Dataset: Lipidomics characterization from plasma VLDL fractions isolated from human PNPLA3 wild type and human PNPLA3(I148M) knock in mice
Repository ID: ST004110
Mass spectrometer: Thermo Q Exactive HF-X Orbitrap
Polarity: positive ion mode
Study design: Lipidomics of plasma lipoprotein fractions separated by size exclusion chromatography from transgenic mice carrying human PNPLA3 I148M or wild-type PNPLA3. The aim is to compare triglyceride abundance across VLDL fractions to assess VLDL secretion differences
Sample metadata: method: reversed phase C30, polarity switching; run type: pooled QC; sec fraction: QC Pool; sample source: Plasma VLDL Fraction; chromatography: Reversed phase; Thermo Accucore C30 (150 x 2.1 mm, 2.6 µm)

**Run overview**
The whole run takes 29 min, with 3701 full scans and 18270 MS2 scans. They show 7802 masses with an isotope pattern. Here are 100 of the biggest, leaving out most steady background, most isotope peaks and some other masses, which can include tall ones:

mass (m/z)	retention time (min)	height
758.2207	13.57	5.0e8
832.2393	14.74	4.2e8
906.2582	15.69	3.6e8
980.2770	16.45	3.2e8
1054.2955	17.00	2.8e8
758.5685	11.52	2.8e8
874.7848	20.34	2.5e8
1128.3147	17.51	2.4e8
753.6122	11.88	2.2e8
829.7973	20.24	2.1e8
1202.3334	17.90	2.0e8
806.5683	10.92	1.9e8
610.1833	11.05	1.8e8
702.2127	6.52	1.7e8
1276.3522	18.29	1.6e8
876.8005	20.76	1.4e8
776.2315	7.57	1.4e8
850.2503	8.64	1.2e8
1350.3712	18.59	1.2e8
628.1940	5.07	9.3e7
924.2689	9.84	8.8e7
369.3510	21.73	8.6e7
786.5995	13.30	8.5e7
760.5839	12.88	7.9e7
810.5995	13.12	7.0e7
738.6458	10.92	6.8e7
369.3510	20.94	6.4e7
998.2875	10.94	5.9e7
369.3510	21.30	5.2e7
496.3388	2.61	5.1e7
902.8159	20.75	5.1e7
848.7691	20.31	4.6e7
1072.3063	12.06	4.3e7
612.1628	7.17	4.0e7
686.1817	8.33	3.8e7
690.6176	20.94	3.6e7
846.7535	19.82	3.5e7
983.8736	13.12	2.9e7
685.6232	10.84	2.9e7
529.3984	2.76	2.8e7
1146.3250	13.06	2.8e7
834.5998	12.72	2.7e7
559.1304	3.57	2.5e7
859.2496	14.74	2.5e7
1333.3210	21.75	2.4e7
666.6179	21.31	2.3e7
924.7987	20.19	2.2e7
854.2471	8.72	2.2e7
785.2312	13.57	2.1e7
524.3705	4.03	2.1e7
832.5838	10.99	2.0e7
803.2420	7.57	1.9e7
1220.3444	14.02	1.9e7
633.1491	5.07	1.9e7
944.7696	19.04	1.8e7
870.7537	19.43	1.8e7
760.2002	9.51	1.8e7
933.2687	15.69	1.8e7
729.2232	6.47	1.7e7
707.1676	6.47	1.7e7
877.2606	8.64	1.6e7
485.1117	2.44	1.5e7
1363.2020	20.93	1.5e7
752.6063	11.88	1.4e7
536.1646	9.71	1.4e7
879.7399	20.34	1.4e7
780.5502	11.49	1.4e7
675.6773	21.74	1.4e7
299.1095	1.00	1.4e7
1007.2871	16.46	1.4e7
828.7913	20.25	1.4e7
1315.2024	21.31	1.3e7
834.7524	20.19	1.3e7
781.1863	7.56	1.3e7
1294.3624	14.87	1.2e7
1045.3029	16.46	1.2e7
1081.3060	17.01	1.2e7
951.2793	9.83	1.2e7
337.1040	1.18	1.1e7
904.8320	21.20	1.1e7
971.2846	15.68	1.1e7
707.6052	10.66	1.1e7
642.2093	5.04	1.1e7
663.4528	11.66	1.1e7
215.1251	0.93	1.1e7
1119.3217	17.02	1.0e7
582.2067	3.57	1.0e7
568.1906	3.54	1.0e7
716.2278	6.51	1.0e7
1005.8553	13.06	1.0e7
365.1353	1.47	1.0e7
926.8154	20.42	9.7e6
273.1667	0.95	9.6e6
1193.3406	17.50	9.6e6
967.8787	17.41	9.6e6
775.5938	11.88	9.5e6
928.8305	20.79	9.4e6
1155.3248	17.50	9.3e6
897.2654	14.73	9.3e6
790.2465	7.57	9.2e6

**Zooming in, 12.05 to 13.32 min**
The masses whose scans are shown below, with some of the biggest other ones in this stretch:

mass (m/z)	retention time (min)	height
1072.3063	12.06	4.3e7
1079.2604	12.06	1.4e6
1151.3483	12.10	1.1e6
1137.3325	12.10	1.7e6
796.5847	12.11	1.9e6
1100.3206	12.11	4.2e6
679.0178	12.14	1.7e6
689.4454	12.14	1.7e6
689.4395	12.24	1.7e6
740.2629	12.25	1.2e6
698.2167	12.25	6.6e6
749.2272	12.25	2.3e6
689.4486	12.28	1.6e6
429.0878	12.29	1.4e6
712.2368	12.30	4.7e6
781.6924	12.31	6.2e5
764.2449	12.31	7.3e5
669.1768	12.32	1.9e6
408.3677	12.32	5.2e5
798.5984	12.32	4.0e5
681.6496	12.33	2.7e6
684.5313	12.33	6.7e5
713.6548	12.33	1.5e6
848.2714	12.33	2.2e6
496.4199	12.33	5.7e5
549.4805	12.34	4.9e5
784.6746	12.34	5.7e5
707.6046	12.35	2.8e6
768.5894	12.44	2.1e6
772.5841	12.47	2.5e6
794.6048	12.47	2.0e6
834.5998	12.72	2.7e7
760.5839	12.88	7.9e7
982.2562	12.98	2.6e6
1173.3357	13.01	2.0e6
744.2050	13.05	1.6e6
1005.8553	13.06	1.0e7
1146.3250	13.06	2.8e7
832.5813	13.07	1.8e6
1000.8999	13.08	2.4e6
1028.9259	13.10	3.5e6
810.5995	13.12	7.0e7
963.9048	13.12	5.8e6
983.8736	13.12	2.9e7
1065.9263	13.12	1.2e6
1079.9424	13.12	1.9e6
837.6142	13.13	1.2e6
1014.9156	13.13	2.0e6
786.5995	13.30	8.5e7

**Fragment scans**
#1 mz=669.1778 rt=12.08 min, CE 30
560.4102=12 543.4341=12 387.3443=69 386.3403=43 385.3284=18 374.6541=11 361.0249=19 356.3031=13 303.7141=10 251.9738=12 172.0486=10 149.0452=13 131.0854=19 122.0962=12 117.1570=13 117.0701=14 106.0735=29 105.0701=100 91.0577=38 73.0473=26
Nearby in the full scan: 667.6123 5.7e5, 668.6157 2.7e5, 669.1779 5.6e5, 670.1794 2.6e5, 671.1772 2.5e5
Low-mass fragments fit 131.0854 C10H11+, 122.0962 C8H12N+, 117.0701 C9H9+, 105.0701 C8H9+.

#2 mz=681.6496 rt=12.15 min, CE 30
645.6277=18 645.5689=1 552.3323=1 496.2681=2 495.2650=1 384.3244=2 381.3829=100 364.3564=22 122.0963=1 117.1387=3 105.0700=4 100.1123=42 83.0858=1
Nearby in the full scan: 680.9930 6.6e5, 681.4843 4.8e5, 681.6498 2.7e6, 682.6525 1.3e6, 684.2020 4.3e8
The ion is C42H85N2O4+.

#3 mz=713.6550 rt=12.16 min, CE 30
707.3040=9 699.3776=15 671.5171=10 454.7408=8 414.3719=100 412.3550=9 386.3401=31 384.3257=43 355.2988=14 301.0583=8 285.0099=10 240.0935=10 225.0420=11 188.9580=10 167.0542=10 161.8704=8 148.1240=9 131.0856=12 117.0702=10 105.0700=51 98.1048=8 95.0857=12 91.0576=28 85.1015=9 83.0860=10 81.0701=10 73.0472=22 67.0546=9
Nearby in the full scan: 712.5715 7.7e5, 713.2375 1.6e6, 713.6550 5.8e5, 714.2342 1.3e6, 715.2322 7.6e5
Low-mass fragments fit 131.0856 C10H11+, 117.0702 C9H9+, 105.0700 C8H9+, 95.0857 C7H11+, 85.1015 C6H13+, 83.0860 C6H11+, 81.0701 C6H9+, 67.0546 C5H7+. The spectrum may be mixed.

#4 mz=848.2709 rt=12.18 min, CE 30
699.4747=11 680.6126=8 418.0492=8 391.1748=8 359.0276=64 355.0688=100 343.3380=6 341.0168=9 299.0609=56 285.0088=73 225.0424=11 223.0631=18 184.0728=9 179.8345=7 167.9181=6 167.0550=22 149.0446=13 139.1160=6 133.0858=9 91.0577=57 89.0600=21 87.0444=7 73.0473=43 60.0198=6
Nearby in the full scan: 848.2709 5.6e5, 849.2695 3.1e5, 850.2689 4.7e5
Likely siloxane background ion.

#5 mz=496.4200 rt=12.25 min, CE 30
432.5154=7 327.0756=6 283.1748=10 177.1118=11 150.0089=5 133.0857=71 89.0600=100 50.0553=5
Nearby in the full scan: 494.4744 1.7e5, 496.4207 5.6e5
C26H58NO7+; most likely C26H54O7 as [M+NH4]+. No structure assigned.
Fragment ions: 283.1748 C12H27O7+

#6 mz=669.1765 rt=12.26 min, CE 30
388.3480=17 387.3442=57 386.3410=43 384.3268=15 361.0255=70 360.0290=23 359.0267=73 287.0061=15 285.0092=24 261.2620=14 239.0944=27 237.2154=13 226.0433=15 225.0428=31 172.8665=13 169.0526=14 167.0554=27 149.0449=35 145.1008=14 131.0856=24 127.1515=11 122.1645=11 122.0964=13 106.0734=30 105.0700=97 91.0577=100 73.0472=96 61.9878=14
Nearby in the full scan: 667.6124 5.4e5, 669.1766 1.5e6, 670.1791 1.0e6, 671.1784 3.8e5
Low-mass fragments fit 149.0449 C5H9O5+, 131.0856 C10H11+, 122.0964 C8H12N+, 105.0700 C8H9+.

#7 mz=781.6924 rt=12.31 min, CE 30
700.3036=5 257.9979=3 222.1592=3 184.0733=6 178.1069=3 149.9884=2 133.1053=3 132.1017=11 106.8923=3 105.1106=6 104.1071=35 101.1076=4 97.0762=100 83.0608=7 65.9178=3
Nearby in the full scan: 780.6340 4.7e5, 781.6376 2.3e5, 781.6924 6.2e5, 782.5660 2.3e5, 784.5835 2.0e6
Low-mass fragments fit 132.1017 C6H14NO2+, 104.1071 C5H14NO+, 97.0762 C5H9N2+, 83.0608 C4H7N2+. Often a marker: 104.1071 (choline); isomers are possible.

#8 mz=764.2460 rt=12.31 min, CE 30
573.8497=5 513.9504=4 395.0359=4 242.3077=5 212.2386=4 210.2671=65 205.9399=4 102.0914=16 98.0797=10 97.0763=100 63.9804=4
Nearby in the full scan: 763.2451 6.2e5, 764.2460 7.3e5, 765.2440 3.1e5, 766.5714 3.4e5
Low-mass fragments fit 102.0914 C5H12NO+, 97.0763 C5H9N2+.

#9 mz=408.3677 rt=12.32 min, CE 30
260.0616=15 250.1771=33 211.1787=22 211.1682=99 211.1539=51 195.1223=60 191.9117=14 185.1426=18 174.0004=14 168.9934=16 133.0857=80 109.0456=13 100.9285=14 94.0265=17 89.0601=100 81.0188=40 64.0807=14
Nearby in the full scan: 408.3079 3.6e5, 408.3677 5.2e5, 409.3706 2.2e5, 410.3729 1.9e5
Best ion formula, uncertain: C22H50NO5+.
Fragment ions: 195.1223 C8H19O5+

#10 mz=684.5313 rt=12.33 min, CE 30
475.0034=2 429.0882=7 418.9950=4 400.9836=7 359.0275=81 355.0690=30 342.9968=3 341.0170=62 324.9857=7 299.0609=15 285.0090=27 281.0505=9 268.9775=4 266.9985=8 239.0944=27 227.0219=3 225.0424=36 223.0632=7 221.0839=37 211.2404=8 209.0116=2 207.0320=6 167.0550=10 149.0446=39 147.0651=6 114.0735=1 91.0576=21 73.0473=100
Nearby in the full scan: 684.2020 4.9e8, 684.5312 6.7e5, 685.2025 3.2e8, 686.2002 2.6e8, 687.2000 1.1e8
Likely siloxane background ion. The spectrum may be mixed.

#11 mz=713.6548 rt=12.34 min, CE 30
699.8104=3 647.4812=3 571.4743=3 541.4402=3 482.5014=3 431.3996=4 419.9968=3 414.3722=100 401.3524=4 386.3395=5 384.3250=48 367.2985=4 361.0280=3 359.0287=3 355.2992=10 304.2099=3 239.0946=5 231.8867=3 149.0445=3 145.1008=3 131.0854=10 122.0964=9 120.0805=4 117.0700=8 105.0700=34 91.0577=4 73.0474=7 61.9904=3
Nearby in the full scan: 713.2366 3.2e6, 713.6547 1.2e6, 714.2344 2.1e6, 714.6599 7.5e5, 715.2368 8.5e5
Low-mass fragments fit 131.0854 C10H11+, 122.0964 C8H12N+, 117.0700 C9H9+, 105.0700 C8H9+. The spectrum may be mixed.

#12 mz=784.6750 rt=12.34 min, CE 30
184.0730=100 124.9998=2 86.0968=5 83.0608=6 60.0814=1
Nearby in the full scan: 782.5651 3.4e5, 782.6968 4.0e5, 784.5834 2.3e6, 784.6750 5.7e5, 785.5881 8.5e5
Low-mass fragments fit 86.0968 C5H12N+, 83.0608 C4H7N2+. The spectrum may be mixed.

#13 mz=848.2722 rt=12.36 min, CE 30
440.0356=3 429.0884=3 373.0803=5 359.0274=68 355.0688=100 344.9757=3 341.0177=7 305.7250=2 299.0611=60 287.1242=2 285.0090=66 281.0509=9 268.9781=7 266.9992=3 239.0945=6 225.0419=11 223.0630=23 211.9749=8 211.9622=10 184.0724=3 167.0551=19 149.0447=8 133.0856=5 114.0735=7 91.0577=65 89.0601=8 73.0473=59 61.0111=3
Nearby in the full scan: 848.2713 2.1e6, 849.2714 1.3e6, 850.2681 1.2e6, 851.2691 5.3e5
Likely siloxane background ion.

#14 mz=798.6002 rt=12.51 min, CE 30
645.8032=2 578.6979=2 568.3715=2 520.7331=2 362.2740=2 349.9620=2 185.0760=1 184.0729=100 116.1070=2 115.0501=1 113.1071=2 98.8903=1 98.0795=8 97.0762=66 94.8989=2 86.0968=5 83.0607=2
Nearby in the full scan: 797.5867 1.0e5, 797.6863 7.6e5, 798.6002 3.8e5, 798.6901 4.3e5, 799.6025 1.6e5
C45H85NO8P+; most likely C45H84NO8P as [M+H]+. No structure assigned.
Fragment ions: 86.0968 C5H12N+; 184.0729 C5H15NO4P+

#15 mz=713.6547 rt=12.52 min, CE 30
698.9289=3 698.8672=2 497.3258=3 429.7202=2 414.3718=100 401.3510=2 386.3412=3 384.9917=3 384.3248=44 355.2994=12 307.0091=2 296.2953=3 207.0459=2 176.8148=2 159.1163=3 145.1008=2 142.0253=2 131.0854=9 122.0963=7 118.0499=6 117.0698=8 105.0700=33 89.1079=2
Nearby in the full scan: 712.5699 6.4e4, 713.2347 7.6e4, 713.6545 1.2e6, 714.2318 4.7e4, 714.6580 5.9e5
Low-mass fragments fit 131.0854 C10H11+, 122.0963 C8H12N+, 118.0499 C4H8NO3+, 117.0698 C9H9+, 105.0700 C8H9+. Candidate ion formulas, none certain: C44H90O4P+, score 0.10.

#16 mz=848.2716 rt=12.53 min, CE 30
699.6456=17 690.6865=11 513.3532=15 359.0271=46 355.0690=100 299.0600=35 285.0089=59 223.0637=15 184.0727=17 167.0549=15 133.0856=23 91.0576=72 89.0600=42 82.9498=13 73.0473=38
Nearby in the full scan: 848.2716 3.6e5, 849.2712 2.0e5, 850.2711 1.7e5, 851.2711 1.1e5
Likely siloxane background ion.

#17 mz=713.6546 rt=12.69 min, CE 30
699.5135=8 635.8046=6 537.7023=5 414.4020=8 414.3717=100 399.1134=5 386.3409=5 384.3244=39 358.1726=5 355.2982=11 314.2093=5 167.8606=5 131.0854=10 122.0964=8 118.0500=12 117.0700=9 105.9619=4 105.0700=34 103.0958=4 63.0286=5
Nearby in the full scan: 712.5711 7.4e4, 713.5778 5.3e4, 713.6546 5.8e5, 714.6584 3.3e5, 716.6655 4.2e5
Low-mass fragments fit 131.0854 C10H11+, 122.0964 C8H12N+, 118.0500 C4H8NO3+, 117.0700 C9H9+, 105.0700 C8H9+. Candidate ion formulas, none certain: C44H90O4P+, score 0.09.

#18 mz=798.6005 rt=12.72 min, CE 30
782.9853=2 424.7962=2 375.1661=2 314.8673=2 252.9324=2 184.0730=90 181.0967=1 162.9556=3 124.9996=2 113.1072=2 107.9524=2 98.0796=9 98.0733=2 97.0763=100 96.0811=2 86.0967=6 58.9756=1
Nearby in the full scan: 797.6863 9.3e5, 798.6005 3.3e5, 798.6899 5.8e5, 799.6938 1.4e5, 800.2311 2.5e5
The ion is C45H85NO8P+. The spectrum may be mixed.

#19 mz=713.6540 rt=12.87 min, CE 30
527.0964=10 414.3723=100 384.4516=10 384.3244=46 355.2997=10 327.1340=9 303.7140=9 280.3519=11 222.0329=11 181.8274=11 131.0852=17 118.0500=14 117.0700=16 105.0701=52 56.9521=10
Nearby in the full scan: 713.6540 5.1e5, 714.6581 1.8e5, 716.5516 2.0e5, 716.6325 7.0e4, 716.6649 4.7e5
Low-mass fragments fit 131.0852 C10H11+, 118.0500 C4H8NO3+, 117.0700 C9H9+, 105.0701 C8H9+.

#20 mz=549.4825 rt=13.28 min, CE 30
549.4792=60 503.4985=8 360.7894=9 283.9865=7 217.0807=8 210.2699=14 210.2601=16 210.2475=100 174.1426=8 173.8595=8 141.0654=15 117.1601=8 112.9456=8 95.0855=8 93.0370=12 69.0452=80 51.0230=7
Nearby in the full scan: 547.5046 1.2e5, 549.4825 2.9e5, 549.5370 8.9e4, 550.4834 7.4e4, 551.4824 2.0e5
Low-mass fragments fit 95.0855 C7H11+, 69.0452 C3H5N2+, 51.0230 C4H3+.

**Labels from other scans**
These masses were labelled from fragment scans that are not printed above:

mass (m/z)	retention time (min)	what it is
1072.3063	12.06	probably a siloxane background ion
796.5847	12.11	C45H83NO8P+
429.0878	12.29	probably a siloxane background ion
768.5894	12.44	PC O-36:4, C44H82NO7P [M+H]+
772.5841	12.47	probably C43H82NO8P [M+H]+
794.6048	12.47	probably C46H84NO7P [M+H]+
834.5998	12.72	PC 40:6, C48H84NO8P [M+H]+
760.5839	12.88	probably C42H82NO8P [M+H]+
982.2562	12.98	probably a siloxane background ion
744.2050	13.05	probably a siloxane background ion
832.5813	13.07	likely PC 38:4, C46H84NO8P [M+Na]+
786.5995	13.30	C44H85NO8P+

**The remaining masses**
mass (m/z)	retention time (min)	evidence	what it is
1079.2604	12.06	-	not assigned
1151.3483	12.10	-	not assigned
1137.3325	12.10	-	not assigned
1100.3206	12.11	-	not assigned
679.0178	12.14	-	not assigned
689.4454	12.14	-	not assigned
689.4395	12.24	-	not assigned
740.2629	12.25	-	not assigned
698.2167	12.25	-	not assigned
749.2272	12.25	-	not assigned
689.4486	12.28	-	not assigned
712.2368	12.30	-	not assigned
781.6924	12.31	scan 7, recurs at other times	not assigned (perhaps background, or a peak's tail)
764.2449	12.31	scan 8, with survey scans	probably an isotope peak of 763.2449
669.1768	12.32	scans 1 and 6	not assigned
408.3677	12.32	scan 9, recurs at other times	tentatively C22H50NO5+ (perhaps background, or a peak's tail)
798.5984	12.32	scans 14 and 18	probably C45H84NO8P [M+H]+
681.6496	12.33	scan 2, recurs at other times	probably C42H85N2O4+ (perhaps background, or a peak's tail)
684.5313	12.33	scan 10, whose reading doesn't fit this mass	not assigned
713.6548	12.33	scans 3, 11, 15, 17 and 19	not assigned
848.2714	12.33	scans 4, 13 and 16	probably a siloxane background ion
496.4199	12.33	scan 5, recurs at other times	probably C26H54O7 [M+NH4]+ (perhaps background, or a peak's tail)
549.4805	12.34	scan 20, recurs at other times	not assigned (perhaps background, or a peak's tail)
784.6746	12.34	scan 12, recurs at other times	not assigned (perhaps background, or a peak's tail)
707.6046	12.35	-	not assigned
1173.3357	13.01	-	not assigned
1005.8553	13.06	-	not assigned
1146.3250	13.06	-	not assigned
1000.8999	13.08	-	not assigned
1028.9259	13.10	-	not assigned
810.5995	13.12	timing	probably [M+H]+ of the molecule that gives 832.5813 (likely PC 38:4)
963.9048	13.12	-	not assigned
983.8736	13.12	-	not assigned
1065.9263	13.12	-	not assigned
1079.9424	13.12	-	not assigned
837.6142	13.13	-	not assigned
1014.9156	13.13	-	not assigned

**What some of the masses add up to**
- At 13.07 min, 2 masses probably come from one molecule, likely PC 38:4 (C46H84NO8P): 832.5813 [M+Na]+ and 810.5995 [M+H]+.